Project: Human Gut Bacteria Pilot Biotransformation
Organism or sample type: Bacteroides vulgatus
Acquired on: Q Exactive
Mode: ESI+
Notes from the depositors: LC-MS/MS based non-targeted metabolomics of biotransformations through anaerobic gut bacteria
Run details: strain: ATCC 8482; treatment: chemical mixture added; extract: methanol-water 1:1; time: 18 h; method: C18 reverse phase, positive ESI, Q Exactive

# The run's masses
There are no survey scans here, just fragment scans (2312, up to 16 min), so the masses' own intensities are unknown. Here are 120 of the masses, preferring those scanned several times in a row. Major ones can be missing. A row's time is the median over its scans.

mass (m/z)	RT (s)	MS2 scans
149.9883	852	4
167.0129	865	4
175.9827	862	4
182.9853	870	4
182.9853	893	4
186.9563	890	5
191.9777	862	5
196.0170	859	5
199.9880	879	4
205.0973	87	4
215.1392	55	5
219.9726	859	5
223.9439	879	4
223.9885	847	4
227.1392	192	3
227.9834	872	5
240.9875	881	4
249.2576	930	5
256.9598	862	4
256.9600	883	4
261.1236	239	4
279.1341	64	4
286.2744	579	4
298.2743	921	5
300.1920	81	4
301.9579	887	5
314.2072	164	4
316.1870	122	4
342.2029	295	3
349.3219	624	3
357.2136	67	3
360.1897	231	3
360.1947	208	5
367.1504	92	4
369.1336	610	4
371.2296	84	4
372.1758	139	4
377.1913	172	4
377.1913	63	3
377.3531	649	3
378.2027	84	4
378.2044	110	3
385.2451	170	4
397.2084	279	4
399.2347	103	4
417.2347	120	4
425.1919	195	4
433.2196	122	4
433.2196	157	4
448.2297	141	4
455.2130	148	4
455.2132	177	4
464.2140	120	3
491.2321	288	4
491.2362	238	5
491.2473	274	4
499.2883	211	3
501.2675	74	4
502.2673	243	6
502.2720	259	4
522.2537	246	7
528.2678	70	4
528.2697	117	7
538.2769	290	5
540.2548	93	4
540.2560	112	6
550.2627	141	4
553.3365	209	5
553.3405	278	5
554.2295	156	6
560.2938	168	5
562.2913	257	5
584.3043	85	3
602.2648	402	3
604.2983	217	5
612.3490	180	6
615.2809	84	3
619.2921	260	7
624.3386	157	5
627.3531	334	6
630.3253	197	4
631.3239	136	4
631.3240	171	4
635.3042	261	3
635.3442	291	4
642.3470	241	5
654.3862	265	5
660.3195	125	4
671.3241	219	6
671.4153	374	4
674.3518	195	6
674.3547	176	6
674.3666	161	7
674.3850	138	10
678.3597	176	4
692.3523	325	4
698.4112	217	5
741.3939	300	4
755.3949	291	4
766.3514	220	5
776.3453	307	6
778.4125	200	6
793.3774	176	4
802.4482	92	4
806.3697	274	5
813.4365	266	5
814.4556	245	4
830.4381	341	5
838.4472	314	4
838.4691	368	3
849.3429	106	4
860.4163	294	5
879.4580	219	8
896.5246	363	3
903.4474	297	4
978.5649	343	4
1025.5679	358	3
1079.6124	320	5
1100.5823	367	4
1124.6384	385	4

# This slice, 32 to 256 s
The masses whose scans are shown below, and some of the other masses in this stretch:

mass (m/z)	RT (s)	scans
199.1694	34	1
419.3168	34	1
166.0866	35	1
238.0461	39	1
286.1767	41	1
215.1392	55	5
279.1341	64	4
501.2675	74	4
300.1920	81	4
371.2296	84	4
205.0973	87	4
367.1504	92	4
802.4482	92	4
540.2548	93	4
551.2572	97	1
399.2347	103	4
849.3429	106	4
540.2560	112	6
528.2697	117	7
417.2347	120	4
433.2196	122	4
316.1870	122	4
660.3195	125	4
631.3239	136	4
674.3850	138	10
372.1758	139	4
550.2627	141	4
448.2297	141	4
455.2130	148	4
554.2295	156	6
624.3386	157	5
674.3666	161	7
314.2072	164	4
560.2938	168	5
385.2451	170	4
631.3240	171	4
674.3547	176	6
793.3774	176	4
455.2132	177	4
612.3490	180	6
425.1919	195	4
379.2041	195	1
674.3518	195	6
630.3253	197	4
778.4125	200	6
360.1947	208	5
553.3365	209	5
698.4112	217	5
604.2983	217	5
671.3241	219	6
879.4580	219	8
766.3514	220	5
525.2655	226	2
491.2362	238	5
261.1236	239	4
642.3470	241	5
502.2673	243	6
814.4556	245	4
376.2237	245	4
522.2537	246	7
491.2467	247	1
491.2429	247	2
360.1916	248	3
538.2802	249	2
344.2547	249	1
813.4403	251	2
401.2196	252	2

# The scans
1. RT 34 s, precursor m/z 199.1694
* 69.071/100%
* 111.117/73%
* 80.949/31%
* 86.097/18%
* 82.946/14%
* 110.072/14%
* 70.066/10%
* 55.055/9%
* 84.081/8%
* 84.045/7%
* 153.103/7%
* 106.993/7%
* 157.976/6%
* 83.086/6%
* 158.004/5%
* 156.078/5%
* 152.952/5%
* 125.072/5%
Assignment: Fragments with one fitting formula: 111.117 C8H15+. No confident formula. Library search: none.

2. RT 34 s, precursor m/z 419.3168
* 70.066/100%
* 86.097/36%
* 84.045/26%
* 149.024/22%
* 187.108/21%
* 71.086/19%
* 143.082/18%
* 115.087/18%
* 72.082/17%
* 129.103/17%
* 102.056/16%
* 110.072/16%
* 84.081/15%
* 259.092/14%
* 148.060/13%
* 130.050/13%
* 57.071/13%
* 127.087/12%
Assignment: Fragments with one fitting formula: 143.082 C6H11N2O2+, 130.050 C5H8NO3+, 129.103 C6H13N2O+, 127.087 C6H11N2O+, 115.087 C5H11N2O+, 110.072 C5H8N3+, 102.056 C4H8NO2+, 86.097 C5H12N+, 84.081 C5H10N+. Commonly read as 110.072 (histidine immonium), 86.097 (leucine or isoleucine immonium), though other structures fit. No confident formula. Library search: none.

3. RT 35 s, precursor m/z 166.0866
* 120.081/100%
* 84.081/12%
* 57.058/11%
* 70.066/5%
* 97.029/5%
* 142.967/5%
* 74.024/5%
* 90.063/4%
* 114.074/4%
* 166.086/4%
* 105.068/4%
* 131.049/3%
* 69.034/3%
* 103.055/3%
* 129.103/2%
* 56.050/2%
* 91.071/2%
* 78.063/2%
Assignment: Likely Phenylalanine, NC(Cc1ccccc1)C(=O)O (C9H11NO2, [M+H]+). (p = 0.82).
Possible structures for C9H11NO2 [M+H]+ (probability): 0.82 Phenylalanine, NC(Cc1ccccc1)C(=O)O; 0.18 other
Peak assignments: 70.066 C4H8N+ (loss of C5H4O2); 74.024 C2H4NO2+ (loss of C7H8); 84.081 C5H10N+ (loss of C4H2O2); 97.029 C5H5O2+ (loss of C4H7N); 120.081 C8H10N+ phenylalanine immonium; 166.086 precursor

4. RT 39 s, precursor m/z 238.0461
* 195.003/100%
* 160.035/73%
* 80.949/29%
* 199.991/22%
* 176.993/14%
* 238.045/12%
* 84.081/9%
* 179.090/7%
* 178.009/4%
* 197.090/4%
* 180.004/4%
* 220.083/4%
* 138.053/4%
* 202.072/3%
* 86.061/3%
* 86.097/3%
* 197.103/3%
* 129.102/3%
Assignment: Tentatively glycerol-3-phosphoethanolamine, NCCOP(=O)(O)OCC(O)CO (C5H14NO6P, [M+Na]+).

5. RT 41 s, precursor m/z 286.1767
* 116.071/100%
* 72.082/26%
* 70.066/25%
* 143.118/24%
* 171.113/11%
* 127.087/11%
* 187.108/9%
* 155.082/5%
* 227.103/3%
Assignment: [M+H]+ of C13H23N3O4; a weak lead is Ala-Val-Pro, CC(N)C(=O)NC(C(=O)N1CCCC1C(=O)O)C(C)C or something close to it. (p = 0.51). Class: Carboxylic acids and derivatives.
Peak assignments: 70.066 C4H8N+; 72.082 C4H10N+; 116.071 C5H10NO2+ (loss of C8H14N2O2); 127.087 C6H11N2O+ (loss of C7H13NO3); 143.118 C7H15N2O+ (loss of C6H9NO3); 155.082 C7H11N2O2+ (loss of C6H13NO2); 171.113 C8H15N2O2+ (loss of C5H9NO2); 187.108 C8H15N2O3+ (loss of C5H9NO)

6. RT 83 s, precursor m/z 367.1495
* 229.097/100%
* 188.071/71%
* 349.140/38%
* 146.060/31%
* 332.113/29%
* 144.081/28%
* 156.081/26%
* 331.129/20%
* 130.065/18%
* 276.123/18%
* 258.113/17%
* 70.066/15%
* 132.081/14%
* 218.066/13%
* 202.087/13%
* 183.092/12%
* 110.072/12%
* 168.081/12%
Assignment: [M+H]+ of C17H22N2O7; probably 1-beta-D-Glucopyranosyl-L-tryptophan, NC(Cc1cn(C2OC(CO)C(O)C(O)C2O)c2ccccc12)C(=O)O or a near isomer. (p = 0.85).
Peak assignments: 70.066 C4H8N+; 130.065 C9H8N+; 132.081 C9H10N+; 144.081 C10H10N+; 146.060 C9H8NO+; 156.081 C11H10N+; 168.081 C12H10N+ (loss of C5H13NO7); 183.092 C12H11N2+ (loss of C5H12O7); 188.071 C11H10NO2+ (loss of C6H13NO5); 202.087 C12H12NO2+ (loss of C5H11NO5); 218.066 C8H12NO6+ (loss of C9H11NO); 229.097 C13H13N2O2+ (loss of C4H10O5); 258.113 C15H16NO3+ (loss of C2H7NO4); 276.123 C15H18NO4+ (loss of C2H5NO3); 331.129 C17H19N2O5+ (loss of 2 H2O); 332.113 C17H18NO6+ (loss of H2O + NH3); 349.140 C17H21N2O6+ (loss of H2O)

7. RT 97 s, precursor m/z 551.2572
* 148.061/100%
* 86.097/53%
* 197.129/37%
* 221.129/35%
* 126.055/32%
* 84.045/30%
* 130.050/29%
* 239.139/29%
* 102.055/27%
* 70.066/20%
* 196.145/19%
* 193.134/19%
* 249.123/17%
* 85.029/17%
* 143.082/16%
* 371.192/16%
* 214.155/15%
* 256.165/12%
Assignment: Tentative composition C22H39N4O12+. (p = 0.53).
Peak assignments: 70.066 C4H8N+; 84.045 C4H6NO+; 85.029 C4H5O2+; 86.097 C5H12N+; 102.055 C4H8NO2+; 126.055 C6H8NO2+; 130.050 C5H8NO3+; 143.082 C6H11N2O2+; 148.061 C5H10NO4+; 193.134 C11H17N2O+; 196.145 C10H18N3O+; 197.129 C10H17N2O2+; 214.155 C10H20N3O2+; 221.129 C12H17N2O2+; 239.139 C12H19N2O3+; 249.123 C13H17N2O3+; 256.165 C12H22N3O3+

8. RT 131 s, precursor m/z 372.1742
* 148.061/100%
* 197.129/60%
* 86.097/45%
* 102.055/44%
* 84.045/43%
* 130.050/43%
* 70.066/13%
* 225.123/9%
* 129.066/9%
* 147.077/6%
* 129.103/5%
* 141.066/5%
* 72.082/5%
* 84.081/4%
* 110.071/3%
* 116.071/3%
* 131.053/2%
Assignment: Fragments with one fitting formula: 148.061 C5H10NO4+, 147.077 C5H11N2O3+, 141.066 C6H9N2O2+, 130.050 C5H8NO3+, 129.103 C6H13N2O+, 129.066 C5H9N2O2+, 102.055 C4H8NO2+, 86.097 C5H12N+, 84.045 C4H6NO+. Commonly read as 86.097 (leucine or isoleucine immonium), 84.045 (glutamate or glutamine fragment), though other structures fit. No confident formula. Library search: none.

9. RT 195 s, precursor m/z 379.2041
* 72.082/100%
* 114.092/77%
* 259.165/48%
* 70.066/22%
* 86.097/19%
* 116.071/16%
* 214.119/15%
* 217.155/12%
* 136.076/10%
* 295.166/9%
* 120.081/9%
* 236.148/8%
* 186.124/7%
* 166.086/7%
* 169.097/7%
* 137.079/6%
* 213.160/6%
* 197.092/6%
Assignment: Fragments with one fitting formula: 136.076 C8H10NO+, 120.081 C8H10N+, 116.071 C5H10NO2+, 114.092 C6H12NO+, 86.097 C5H12N+, 72.082 C4H10N+, 70.066 C4H8N+. Commonly read as 86.097 (leucine or isoleucine immonium), 70.066 (proline immonium), though other structures fit. No confident formula. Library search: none.

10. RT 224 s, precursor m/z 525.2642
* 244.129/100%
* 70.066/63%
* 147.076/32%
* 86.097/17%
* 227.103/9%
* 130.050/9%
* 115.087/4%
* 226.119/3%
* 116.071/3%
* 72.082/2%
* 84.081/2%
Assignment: Fragments with one fitting formula: 147.076 C5H11N2O3+, 130.050 C5H8NO3+, 86.097 C5H12N+, 70.066 C4H8N+. Commonly read as 86.097 (leucine or isoleucine immonium), 70.066 (proline immonium), though other structures fit. No confident formula. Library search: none.

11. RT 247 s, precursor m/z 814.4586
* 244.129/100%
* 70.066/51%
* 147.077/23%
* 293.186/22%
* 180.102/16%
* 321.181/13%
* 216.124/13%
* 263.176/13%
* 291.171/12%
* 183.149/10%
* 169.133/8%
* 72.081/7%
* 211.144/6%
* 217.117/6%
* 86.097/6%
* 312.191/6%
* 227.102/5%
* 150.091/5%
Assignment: Tentative composition C36H62N9O12+. The selected precursor is its M+2 isotope peak. (p = 0.56)

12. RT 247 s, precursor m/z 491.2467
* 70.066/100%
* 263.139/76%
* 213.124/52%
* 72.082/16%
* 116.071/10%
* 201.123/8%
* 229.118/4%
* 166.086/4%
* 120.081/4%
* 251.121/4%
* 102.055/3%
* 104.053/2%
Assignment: Fragments with one fitting formula: 116.071 C5H10NO2+, 72.082 C4H10N+, 70.066 C4H8N+. Commonly read as 70.066 (proline immonium), though other structures fit. No confident formula. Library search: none.

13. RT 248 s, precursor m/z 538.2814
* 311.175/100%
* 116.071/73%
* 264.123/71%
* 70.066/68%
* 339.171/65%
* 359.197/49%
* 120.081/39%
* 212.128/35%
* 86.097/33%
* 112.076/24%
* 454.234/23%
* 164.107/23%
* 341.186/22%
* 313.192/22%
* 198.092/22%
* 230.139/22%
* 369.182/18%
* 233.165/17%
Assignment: Tentative composition C26H45NNaO7S+. This spectrum alone may not be enough to confirm it. (p = 0.58).
Peak assignments: 70.066 C4H8N+; 86.097 C5H12N+; 112.076 C6H10NO+; 116.071 C5H10NO2+; 120.081 C8H10N+; 164.107 C10H14NO+; 212.128 C11H18NO3+; 230.139 C11H20NO4+; 264.123 C14H18NO4+

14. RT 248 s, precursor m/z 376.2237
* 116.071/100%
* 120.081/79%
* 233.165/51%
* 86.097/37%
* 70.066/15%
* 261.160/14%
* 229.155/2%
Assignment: [M+H]+ of C20H29N3O4; a weak lead is Leu-Phe-Pro, CC(C)CC(N)C(=O)NC(Cc1ccccc1)C(=O)N1CCCC1C(=O)O or something close to it. (p = 0.52).
Possible structures for C20H29N3O4 [M+H]+ (probability): 0.25 Leu-Phe-Pro, CC(C)CC(N)C(=O)NC(Cc1ccccc1)C(=O)N1CCCC1C(=O)O; 0.09 Ile-Phe-Pro, CCC(C)C(N)C(=O)NC(Cc1ccccc1)C(=O)N1CCCC1C(=O)O; 0.04 Phe-Leu-Pro, CC(C)CC(NC(=O)C(N)Cc1ccccc1)C(=O)N1CCCC1C(=O)O; 0.04 Phe-Ile-Pro, CCC(C)C(NC(=O)C(N)Cc1ccccc1)C(=O)N1CCCC1C(=O)O; 0.58 other
Peak assignments: 70.066 C4H8N+; 86.097 C5H12N+; 116.071 C5H10NO2+; 120.081 C8H10N+; 233.165 C14H21N2O+ (loss of C6H9NO3); 261.160 C15H21N2O2+ (loss of C5H9NO2)

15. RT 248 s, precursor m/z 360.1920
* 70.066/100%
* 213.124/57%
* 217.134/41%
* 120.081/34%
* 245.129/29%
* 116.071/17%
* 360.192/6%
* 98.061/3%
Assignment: [M+H]+ of C19H25N3O4; probably Phe-Pro-Pro, NC(Cc1ccccc1)C(=O)N1CCCC1C(=O)N1CCCC1C(=O)O or a near isomer. (p = 0.74). Class: Polypeptides.
Peak assignments: 70.066 C4H8N+; 116.071 C5H10NO2+; 120.081 C8H10N+; 213.124 C10H17N2O3+ (loss of C9H9NO); 217.134 C13H17N2O+ (loss of C6H9NO3); 245.129 C14H17N2O2+ (loss of C5H9NO2); 360.192 precursor

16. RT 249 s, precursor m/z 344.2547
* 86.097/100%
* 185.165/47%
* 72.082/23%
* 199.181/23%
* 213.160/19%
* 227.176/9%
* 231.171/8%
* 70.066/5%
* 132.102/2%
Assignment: [M+H]+ of C17H33N3O4; a weak lead is Val-Leu-Ile, CCC(C)C(NC(=O)C(CC(C)C)NC(=O)C(N)C(C)C)C(=O)O or something close to it. (p = 0.51). Class: Polypeptides.
Peak assignments: 70.066 C4H8N+; 72.082 C4H10N+; 86.097 C5H12N+; 185.165 C10H21N2O+ (loss of C7H13NO3); 199.181 C11H23N2O+ (loss of C6H11NO3); 213.160 C11H21N2O2+ (loss of C6H13NO2); 227.176 C12H23N2O2+ (loss of C5H11NO2); 231.171 C11H23N2O3+ (loss of C6H11NO)

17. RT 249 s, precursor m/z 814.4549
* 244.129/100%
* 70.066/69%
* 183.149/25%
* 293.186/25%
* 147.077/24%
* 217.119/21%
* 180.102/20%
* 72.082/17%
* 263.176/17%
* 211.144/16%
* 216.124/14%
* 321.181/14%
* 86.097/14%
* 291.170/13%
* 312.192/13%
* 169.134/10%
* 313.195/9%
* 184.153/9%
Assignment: Fragments with one fitting formula: 169.134 C9H17N2O+, 147.077 C5H11N2O3+, 86.097 C5H12N+, 70.066 C4H8N+. Commonly read as 70.066 (proline immonium), though other structures fit. No confident formula. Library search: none.

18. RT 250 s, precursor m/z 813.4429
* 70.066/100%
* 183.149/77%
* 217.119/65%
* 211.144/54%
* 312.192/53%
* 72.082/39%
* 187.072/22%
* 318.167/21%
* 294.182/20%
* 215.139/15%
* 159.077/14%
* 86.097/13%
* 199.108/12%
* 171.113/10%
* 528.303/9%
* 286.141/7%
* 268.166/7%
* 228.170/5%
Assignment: Fragments with one fitting formula: 171.113 C8H15N2O2+, 159.077 C6H11N2O3+, 86.097 C5H12N+. No confident formula. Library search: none.

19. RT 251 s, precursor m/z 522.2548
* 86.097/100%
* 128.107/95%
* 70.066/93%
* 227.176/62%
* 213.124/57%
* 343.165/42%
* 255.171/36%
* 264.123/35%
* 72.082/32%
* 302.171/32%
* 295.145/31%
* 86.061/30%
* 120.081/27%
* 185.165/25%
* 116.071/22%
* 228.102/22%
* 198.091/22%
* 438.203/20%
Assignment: Ion C24H36N5O8+, likely [M+H]+ of C24H35N5O8; structure open. This scan alone may not settle the call. (p = 0.86).
Peak assignments: 70.066 C4H8N+; 72.082 C4H10N+; 86.061 C4H8NO+; 86.097 C5H12N+; 116.071 C5H10NO2+; 120.081 C8H10N+; 128.107 C7H14NO+; 185.165 C10H21N2O+; 198.091 C13H12NO+; 213.124 C10H17N2O3+; 227.176 C12H23N2O2+; 228.102 C14H14NO2+; 255.171 C13H23N2O3+; 264.123 C14H18NO4+; 295.145 C18H19N2O2+; 302.171 C13H24N3O5+; 343.165 C19H23N2O4+ (loss of C5H13N3O4)

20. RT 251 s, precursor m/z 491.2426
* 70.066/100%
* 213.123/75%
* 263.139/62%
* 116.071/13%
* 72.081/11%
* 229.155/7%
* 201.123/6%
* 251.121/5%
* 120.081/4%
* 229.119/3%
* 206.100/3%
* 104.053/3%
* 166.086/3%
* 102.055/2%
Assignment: Fragments with one fitting formula: 116.071 C5H10NO2+, 72.081 C4H10N+, 70.066 C4H8N+. Commonly read as 70.066 (proline immonium), though other structures fit. Tentative formulas, best first: C22H39N2O8S+ 0.24. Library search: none.

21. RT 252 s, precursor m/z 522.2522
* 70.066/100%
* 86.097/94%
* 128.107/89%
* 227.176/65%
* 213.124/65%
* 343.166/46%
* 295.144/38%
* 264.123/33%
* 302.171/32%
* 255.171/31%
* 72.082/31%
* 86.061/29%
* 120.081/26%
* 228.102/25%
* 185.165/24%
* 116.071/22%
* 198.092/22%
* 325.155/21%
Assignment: Fragments with one fitting formula: 128.107 C7H14NO+, 120.081 C8H10N+, 116.071 C5H10NO2+, 86.097 C5H12N+, 86.061 C4H8NO+, 72.082 C4H10N+. Commonly read as 120.081 (phenylalanine immonium), 86.097 (leucine or isoleucine immonium), though other structures fit. No confident formula. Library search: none.

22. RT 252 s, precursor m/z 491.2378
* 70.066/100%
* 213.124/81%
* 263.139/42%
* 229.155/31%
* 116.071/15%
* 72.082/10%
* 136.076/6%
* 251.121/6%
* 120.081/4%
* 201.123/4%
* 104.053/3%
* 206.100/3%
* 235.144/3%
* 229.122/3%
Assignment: Fragments with one fitting formula: 136.076 C8H10NO+, 116.071 C5H10NO2+, 72.082 C4H10N+, 70.066 C4H8N+. Commonly read as 70.066 (proline immonium), though other structures fit. No confident formula. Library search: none.

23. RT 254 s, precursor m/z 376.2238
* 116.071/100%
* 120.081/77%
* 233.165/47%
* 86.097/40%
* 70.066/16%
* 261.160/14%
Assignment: [M+H]+ of C20H29N3O4; a weak lead is Leu-Phe-Pro, CC(C)CC(N)C(=O)NC(Cc1ccccc1)C(=O)N1CCCC1C(=O)O or something close to it. (p = 0.52).
Possible structures for C20H29N3O4 [M+H]+ (probability): 0.25 Leu-Phe-Pro, CC(C)CC(N)C(=O)NC(Cc1ccccc1)C(=O)N1CCCC1C(=O)O; 0.09 Ile-Phe-Pro, CCC(C)C(N)C(=O)NC(Cc1ccccc1)C(=O)N1CCCC1C(=O)O; 0.04 Phe-Leu-Pro, CC(C)CC(NC(=O)C(N)Cc1ccccc1)C(=O)N1CCCC1C(=O)O; 0.04 Phe-Ile-Pro, CCC(C)C(NC(=O)C(N)Cc1ccccc1)C(=O)N1CCCC1C(=O)O; 0.58 other
Peak assignments: 70.066 C4H8N+; 86.097 C5H12N+; 116.071 C5H10NO2+; 120.081 C8H10N+; 233.165 C14H21N2O+ (loss of C6H9NO3); 261.160 C15H21N2O2+ (loss of C5H9NO2)

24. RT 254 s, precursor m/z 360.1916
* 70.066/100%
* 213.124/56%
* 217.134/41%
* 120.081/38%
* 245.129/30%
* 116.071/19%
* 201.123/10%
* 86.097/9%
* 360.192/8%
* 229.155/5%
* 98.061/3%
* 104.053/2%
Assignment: [M+H]+ of C19H25N3O4; a weak lead is Phe-Pro-Pro, NC(Cc1ccccc1)C(=O)N1CCCC1C(=O)N1CCCC1C(=O)O or something close to it. This scan alone may not settle the call. (p = 0.58).
Peak assignments: 70.066 C4H8N+; 86.097 C5H12N+; 116.071 C5H10NO2+; 120.081 C8H10N+; 201.123 C9H17N2O3+ (loss of C10H9NO); 213.124 C10H17N2O3+ (loss of C9H9NO); 217.134 C13H17N2O+ (loss of C6H9NO3); 229.155 C11H21N2O3+ (loss of C8H5NO); 245.129 C14H17N2O2+ (loss of C5H9NO2); 360.192 precursor

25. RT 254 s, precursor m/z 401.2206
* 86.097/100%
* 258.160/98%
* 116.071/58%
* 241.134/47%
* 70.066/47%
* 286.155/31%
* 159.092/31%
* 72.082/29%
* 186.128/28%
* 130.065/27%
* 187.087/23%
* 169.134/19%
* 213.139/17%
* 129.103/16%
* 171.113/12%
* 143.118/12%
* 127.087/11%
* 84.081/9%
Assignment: [M+H]+ of C21H28N4O4; probably CC(C)C(NC(=O)C(N)Cc1c[nH]c2ccccc12)C(=O)N1CCCC1C(=O)O or a near isomer. (p = 0.76). Class: Carboxylic acids and derivatives.
Peak assignments: 70.066 C4H8N+; 72.082 C4H10N+; 84.081 C5H10N+; 86.097 C5H12N+; 116.071 C5H10NO2+; 127.087 C6H11N2O+; 129.103 C6H13N2O+; 130.065 C9H8N+; 143.118 C7H15N2O+; 159.092 C10H11N2+; 169.134 C9H17N2O+; 171.113 C8H15N2O2+; 186.128 C13H16N+; 187.087 C11H11N2O+; 213.139 C14H17N2+ (loss of C7H12N2O4); 241.134 C15H17N2O+ (loss of C6H12N2O3); 258.160 C15H20N3O+ (loss of C6H9NO3); 286.155 C16H20N3O2+ (loss of C5H9NO2)

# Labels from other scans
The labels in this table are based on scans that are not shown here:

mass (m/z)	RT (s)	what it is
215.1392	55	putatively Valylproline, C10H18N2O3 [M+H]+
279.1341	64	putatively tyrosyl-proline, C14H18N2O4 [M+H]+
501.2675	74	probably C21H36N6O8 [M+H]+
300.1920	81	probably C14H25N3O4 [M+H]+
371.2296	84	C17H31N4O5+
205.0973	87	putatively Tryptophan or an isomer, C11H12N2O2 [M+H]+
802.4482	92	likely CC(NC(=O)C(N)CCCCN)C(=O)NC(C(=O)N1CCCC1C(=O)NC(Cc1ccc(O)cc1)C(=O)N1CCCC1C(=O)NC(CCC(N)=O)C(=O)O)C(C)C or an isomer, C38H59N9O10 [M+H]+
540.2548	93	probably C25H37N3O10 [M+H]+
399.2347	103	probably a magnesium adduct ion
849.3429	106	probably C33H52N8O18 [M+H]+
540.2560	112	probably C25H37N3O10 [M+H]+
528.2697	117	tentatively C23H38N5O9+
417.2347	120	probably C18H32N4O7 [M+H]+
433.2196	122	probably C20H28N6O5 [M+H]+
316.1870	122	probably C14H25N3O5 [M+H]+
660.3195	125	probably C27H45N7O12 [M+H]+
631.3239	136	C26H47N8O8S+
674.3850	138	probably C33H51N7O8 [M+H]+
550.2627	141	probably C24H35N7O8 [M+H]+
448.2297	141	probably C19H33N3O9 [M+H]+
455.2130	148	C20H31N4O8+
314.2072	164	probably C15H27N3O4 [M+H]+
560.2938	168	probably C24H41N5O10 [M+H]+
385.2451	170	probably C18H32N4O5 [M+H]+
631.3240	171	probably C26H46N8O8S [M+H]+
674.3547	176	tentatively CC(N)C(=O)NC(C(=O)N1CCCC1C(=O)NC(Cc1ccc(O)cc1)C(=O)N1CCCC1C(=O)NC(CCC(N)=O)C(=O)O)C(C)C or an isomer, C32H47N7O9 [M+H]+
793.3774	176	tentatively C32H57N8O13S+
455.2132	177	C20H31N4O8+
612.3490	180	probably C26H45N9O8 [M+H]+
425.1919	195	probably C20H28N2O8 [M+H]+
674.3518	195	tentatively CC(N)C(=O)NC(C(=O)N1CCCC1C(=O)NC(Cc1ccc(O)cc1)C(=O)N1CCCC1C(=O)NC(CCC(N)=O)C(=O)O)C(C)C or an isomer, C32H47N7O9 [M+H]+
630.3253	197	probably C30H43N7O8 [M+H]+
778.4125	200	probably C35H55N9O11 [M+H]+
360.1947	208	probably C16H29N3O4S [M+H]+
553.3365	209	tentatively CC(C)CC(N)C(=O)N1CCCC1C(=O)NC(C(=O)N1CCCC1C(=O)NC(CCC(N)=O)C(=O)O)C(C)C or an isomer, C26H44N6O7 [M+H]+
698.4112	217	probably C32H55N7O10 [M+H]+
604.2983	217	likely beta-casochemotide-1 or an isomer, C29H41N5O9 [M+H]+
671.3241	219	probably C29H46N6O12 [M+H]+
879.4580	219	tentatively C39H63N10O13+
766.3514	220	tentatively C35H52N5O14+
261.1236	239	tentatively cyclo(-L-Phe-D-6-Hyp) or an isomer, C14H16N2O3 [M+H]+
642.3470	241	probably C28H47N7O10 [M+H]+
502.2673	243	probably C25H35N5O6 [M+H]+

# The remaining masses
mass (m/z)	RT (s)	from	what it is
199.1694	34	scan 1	no label
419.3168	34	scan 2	no label
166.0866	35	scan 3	likely Phenylalanine, C9H11NO2 [M+H]+
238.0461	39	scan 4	tentatively glycerol-3-phosphoethanolamine, C5H14NO6P [M+Na]+
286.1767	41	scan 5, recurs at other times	tentatively Ala-Val-Pro or an isomer, C13H23N3O4 [M+H]+ (perhaps background, or a peak's tail)
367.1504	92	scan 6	likely 1-beta-D-Glucopyranosyl-L-tryptophan or an isomer, C17H22N2O7 [M+H]+
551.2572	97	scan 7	tentatively C22H39N4O12+
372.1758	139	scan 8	no label
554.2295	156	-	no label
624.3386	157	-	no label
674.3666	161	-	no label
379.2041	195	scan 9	no label
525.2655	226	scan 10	no label
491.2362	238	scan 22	no label
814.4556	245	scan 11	perhaps an isotope peak of C36H62N9O12+
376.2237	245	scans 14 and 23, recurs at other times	tentatively Leu-Phe-Pro or an isomer, C20H29N3O4 [M+H]+ (perhaps background, or a peak's tail)
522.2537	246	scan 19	probably C24H35N5O8 [M+H]+
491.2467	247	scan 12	no label
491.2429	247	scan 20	no label
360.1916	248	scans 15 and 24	likely Phe-Pro-Pro or an isomer, C19H25N3O4 [M+H]+
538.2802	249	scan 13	tentatively C26H45NNaO7S+
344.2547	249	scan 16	tentatively Val-Leu-Ile or an isomer, C17H33N3O4 [M+H]+
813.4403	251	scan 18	no label
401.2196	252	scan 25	likely CC(C)C(NC(=O)C(N)Cc1c[nH]c2ccccc12)C(=O)N1CCCC1C(=O)O or an isomer, C21H28N4O4 [M+H]+